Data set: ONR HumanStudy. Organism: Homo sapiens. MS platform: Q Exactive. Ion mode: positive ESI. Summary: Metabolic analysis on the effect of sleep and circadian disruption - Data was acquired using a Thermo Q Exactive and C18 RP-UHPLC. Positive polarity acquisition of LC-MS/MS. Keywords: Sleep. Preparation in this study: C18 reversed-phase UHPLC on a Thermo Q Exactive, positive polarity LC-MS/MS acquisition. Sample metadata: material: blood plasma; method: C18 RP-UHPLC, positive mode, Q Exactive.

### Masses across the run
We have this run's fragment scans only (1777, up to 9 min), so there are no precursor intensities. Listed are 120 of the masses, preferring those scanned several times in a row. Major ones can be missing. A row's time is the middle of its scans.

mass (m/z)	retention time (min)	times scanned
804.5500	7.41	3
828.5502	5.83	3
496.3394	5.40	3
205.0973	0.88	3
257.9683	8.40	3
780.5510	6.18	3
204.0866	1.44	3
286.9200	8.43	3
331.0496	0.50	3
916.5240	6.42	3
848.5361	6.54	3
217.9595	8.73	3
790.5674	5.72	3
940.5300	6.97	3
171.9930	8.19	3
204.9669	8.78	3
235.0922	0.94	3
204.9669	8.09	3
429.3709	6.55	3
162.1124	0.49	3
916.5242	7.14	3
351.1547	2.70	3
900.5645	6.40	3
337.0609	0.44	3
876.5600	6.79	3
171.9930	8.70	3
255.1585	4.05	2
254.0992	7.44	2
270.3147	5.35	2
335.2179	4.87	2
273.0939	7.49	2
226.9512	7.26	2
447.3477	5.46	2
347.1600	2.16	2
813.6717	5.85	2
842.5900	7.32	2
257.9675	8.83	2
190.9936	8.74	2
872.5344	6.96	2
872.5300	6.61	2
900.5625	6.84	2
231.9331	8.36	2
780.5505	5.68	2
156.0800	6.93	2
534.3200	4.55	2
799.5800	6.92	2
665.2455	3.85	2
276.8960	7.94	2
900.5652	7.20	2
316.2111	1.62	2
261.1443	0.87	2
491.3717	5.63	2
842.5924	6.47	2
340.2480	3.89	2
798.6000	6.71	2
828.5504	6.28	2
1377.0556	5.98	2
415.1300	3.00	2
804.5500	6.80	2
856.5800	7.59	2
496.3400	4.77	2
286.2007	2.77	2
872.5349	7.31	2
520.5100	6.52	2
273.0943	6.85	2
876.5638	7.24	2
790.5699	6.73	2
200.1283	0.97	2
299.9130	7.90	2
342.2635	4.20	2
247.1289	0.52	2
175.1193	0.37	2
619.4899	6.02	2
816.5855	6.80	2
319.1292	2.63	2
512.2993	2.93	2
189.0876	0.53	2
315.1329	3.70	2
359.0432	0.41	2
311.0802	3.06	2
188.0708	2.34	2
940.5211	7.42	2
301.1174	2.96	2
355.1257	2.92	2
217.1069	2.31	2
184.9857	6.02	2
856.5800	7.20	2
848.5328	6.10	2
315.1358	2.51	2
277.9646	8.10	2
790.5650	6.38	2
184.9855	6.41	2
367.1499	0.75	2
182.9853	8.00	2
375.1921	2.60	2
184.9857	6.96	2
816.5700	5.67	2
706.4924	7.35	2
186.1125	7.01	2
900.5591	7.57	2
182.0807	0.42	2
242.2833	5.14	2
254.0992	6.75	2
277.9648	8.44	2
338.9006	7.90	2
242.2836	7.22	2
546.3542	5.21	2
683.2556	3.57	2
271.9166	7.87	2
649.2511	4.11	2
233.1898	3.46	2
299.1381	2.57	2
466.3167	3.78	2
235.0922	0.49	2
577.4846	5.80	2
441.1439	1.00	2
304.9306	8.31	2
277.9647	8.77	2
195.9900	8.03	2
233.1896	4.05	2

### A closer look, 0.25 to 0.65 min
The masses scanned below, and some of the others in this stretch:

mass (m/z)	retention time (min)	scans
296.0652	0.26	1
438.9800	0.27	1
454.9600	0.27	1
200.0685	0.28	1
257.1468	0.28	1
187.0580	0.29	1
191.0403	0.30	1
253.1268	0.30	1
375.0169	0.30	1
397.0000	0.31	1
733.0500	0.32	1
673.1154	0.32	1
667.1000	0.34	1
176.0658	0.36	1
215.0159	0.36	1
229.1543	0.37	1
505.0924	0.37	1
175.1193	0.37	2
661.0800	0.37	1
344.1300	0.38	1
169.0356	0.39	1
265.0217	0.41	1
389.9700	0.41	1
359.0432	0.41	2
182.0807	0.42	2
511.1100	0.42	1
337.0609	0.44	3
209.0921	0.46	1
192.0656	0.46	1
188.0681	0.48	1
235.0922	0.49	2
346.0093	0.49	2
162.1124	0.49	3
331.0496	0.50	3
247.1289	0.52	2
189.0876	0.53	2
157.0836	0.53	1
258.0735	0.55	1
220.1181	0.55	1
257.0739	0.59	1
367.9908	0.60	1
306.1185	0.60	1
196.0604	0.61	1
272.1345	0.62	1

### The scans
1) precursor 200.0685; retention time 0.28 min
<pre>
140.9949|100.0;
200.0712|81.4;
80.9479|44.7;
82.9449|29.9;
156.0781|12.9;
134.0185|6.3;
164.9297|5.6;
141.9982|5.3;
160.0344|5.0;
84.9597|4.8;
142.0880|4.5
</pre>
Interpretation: Neutral losses: CO2 to 156.0781, C3H9N to 140.9949.

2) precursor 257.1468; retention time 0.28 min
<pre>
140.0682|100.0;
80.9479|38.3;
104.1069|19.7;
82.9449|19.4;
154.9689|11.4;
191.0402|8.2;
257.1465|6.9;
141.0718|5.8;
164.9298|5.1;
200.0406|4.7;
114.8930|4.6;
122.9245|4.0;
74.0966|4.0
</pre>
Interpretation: Tentative composition C10H22N2NaO4+. This ion alone may not settle the call.
Peak formulas, by exact mass: 257.1465: C10H22N2NaO4+ (precursor) | 140.0682: C5H11NNaO2+ | 104.1069: C5H14NO+ | 74.0966: C4H12N+

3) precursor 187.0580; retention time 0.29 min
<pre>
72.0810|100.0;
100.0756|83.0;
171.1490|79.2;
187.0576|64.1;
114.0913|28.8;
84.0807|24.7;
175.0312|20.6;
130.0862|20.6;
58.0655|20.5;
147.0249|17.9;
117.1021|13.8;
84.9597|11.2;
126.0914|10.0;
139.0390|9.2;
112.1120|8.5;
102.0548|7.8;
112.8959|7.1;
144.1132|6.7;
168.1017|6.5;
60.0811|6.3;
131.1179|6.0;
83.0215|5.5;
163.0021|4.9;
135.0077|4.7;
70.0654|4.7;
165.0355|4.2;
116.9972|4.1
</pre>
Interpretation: Unassigned.

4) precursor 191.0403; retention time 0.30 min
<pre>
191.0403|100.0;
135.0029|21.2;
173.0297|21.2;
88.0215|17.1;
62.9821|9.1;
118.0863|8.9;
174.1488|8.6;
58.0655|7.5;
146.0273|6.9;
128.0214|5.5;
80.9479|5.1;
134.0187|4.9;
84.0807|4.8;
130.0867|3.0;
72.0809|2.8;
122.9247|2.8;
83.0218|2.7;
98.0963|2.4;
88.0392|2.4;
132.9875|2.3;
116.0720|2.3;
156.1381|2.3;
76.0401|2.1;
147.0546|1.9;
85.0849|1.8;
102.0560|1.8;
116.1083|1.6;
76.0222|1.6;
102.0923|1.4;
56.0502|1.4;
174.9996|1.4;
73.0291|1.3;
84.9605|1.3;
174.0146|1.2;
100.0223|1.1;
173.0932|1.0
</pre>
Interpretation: Neutral losses: H2O to 173.0297.

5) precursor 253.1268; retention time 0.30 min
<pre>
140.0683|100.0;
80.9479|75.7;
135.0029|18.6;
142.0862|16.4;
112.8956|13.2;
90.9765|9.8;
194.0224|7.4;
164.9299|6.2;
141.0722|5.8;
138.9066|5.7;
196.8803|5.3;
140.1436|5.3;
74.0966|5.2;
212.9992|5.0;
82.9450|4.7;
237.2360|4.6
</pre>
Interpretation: Low-mass fragments fit 74.0966 C4H12N+.

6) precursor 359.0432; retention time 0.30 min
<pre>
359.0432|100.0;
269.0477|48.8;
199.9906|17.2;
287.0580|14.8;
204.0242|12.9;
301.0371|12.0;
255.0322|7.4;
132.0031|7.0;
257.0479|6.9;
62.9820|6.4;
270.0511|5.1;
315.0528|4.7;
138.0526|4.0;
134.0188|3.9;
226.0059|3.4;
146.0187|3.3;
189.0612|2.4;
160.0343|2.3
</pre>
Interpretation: Candidate ion formulas, none certain: C15H11N4O5S+ 0.09.

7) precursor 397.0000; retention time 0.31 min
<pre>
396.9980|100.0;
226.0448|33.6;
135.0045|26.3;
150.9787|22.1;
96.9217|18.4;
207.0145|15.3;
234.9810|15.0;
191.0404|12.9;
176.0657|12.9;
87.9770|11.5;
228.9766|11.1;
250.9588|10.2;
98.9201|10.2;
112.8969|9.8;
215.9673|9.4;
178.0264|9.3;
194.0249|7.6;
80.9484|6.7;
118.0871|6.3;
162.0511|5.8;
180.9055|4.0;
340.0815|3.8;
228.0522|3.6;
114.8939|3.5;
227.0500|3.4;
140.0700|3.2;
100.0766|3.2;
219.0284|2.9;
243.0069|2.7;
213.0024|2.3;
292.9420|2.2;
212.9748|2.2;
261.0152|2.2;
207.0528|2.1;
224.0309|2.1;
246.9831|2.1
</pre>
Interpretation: Reads as inorganic or metal-containing ion. A better scan would help confirm this.

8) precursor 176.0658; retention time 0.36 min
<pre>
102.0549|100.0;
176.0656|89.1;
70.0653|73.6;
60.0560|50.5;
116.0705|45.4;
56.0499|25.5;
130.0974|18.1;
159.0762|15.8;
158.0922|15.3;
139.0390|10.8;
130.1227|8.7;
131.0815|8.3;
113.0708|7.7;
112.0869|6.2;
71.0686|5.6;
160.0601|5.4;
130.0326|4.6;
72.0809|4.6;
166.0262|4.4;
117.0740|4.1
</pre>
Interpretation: Tentative composition C5H10N3O4+. This spectrum alone may not be enough to confirm it.
Peak formulas, by exact mass: 176.0656: C5H10N3O4+ (precursor) | 102.0549: C4H8NO2+ | 72.0809: C4H10N+ | 70.0653: C4H8N+ | 56.0499: C3H6N+
Candidates for C5H9N3O4 [M+H]+, with the chance of each: Guanidinosuccinate, N=C(N)NC(CC(=O)O)C(=O)O: 37% | not listed: 63%

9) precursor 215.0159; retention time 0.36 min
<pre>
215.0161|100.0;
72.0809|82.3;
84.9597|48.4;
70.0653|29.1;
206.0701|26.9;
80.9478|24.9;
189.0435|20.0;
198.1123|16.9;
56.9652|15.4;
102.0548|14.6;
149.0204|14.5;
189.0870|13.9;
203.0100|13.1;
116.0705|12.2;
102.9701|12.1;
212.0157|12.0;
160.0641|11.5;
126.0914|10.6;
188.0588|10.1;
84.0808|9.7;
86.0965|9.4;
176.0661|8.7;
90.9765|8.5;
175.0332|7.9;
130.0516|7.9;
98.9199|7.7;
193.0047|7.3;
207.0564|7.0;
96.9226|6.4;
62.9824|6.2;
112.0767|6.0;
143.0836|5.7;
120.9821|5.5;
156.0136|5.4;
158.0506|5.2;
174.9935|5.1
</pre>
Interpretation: Unknown.

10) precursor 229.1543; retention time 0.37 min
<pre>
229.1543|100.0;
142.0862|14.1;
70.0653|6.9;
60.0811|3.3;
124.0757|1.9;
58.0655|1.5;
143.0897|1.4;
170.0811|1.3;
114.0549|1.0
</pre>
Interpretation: [M]+ of C11H21N2O3, probably Tmap, CC(C(=O)N1CCCC1C(=O)[O-])[N+](C)(C)C. Class: Carboxylic acids and derivatives.
Peak formulas, by exact mass: 229.1543: C11H21N2O3+ (precursor) | 170.0811: C8H12NO3+ | 142.0862: C7H12NO2+ | 124.0757: C7H10NO+ | 114.0549: C5H8NO2+ | 70.0653: C4H8N+ pyrrolinium (proline/pyrrolidine immonium) | 60.0811: C3H10N+ protonated trimethylamine | 58.0655: C3H8N+
Candidates for C11H20N2O3 [M]+, with the chance of each: Tmap, CC(C(=O)N1CCCC1C(=O)[O-])[N+](C)(C)C: 71% | not listed: 29%

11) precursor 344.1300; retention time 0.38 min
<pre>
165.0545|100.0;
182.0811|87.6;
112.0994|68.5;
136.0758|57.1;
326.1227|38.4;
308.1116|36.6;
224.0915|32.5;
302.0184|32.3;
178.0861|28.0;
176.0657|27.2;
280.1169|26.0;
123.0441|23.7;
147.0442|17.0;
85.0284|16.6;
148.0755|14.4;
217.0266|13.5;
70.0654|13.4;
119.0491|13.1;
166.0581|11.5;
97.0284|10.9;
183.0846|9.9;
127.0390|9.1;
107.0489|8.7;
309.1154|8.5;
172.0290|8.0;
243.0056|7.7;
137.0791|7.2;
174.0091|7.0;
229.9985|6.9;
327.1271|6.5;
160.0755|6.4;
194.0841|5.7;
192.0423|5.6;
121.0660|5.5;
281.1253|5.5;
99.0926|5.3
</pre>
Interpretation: Low-mass fragments fit 136.0758 C8H10NO+, 127.0390 C6H7O3+, 99.0926 C5H11N2+, 85.0284 C4H5O2+, 70.0654 C4H8N+. Often a marker: 136.0758 (tyrosine immonium); isomers are possible.

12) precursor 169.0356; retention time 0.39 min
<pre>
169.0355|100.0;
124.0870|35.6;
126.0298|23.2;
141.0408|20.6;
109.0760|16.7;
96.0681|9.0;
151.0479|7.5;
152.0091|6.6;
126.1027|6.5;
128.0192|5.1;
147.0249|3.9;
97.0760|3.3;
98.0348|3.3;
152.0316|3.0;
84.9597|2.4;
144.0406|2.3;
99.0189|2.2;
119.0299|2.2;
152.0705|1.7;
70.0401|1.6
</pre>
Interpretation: Ion formula C5H5N4O3+; adduct and structure open.

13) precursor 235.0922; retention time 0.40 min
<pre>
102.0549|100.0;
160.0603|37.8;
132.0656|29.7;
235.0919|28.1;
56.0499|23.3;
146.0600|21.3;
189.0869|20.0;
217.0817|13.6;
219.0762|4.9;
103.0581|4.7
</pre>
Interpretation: [M+H]+ of C8H14N2O6, probably Ethylenediaminetriacetic acid, O=C(O)CNCCN(CC(=O)O)CC(=O)O. Class: Carboxylic acids and derivatives.
Peak formulas, by exact mass: 235.0919: C8H15N2O6+ (precursor) | 217.0817: C8H13N2O5+ | 189.0869: C7H13N2O4+ | 160.0603: C6H10NO4+ (piece *CCN(CC(=O)O)CC(=O)O) | 132.0656: C5H10NO3+ | 102.0549: C4H8NO2+ (piece *CCNCC(=O)O) | 56.0499: C3H6N+
Candidates for C8H14N2O6 [M+H]+, with the chance of each: Ethylenediaminetriacetic acid, O=C(O)CNCCN(CC(=O)O)CC(=O)O: 70% | not listed: 30%

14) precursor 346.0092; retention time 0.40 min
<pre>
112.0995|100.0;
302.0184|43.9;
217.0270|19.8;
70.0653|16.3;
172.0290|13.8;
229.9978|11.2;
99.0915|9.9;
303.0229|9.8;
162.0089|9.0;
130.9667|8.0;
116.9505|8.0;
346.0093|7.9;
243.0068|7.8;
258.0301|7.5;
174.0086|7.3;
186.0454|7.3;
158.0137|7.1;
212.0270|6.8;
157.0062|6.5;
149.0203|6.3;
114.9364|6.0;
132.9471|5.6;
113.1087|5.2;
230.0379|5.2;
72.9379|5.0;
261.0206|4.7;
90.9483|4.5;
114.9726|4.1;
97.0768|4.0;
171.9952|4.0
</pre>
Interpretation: Neutral losses: CO2 to 302.0184. Low-mass fragments fit 99.0915 C5H11N2+, 70.0653 C4H8N+. Often a marker: 70.0653 (proline immonium); isomers are possible.

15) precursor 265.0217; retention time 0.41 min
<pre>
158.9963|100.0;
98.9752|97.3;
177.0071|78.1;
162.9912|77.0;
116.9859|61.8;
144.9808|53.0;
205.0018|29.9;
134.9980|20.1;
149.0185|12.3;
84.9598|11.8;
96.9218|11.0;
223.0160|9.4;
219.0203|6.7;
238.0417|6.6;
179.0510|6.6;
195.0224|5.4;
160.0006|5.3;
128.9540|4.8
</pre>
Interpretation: Probably not a sample metabolite as such: calcium adduct ion, CaC5H14O8Na+.

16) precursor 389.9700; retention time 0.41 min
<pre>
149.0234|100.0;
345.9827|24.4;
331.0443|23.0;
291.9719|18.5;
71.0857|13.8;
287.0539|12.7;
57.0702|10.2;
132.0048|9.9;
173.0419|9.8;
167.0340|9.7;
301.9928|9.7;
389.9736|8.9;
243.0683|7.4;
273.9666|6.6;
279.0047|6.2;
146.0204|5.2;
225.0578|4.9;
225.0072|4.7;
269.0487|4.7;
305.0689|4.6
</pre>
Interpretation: Low-mass fragments fit 71.0857 C5H11+, 57.0702 C4H9+.

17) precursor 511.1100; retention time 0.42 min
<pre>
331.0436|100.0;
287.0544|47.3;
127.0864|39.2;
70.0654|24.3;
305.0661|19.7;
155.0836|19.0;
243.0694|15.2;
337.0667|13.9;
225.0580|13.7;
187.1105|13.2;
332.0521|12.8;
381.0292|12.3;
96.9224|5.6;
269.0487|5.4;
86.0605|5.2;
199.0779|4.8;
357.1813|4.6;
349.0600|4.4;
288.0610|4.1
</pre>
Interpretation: Low-mass fragments fit 86.0605 C4H8NO+, 70.0654 C4H8N+. Often a marker: 70.0654 (proline immonium); isomers are possible.

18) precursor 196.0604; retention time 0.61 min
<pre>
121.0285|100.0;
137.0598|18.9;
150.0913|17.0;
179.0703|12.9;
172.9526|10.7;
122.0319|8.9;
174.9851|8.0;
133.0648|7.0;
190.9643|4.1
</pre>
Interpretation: Ion formula C9H10NO4+; adduct and structure open. A better scan would help confirm this.
Peak formulas, by exact mass: 137.0598: C8H9O2+ | 121.0285: C7H5O2+

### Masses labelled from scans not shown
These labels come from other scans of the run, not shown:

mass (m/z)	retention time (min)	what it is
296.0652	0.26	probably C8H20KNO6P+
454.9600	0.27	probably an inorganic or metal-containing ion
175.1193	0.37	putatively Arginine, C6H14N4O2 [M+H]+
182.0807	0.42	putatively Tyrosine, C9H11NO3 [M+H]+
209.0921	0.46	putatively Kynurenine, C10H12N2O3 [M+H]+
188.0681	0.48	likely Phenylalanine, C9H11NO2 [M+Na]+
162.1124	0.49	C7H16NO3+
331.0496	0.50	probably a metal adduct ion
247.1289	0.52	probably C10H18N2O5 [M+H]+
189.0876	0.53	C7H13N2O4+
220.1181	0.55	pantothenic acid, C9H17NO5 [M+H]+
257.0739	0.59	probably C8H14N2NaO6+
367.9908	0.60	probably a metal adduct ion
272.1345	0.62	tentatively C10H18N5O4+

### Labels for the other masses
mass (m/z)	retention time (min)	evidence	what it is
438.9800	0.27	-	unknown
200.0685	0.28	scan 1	unknown
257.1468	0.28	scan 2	tentatively C10H22N2NaO4+
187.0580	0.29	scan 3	unknown
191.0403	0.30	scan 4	unknown
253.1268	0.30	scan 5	unknown
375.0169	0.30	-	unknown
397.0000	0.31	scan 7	probably an inorganic or metal-containing ion
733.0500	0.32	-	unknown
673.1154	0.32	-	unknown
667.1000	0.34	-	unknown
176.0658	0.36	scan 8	tentatively C5H10N3O4+
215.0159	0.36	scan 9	unknown
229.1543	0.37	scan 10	likely Tmap, C11H21N2O3 [M]+
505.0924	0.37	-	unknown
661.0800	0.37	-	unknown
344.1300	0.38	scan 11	unknown
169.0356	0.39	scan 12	probably C5H5N4O3+
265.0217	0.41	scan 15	probably a calcium adduct ion
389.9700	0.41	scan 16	unknown
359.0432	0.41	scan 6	unknown
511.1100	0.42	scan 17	unknown
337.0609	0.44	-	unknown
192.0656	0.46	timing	probably [M+H-NH3]+ of the molecule that gives 209.0921 (putatively Kynurenine)
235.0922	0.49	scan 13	likely Ethylenediaminetriacetic acid, C8H14N2O6 [M+H]+
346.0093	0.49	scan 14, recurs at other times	unknown (perhaps background, or a peak's tail)
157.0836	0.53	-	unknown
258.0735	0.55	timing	probably [M+K]+ of the molecule that gives 220.1181 (pantothenic acid)
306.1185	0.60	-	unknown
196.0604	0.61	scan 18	probably C9H10NO4+

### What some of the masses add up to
- At 0.46 min, 2 masses probably come from one molecule, putatively Kynurenine (C10H12N2O3): 209.0921 [M+H]+ and 192.0656 [M+H-NH3]+.
- At 0.55 min, 2 masses probably come from one molecule, pantothenic acid (C9H17NO5): 220.1181 [M+H]+ and 258.0735 [M+K]+.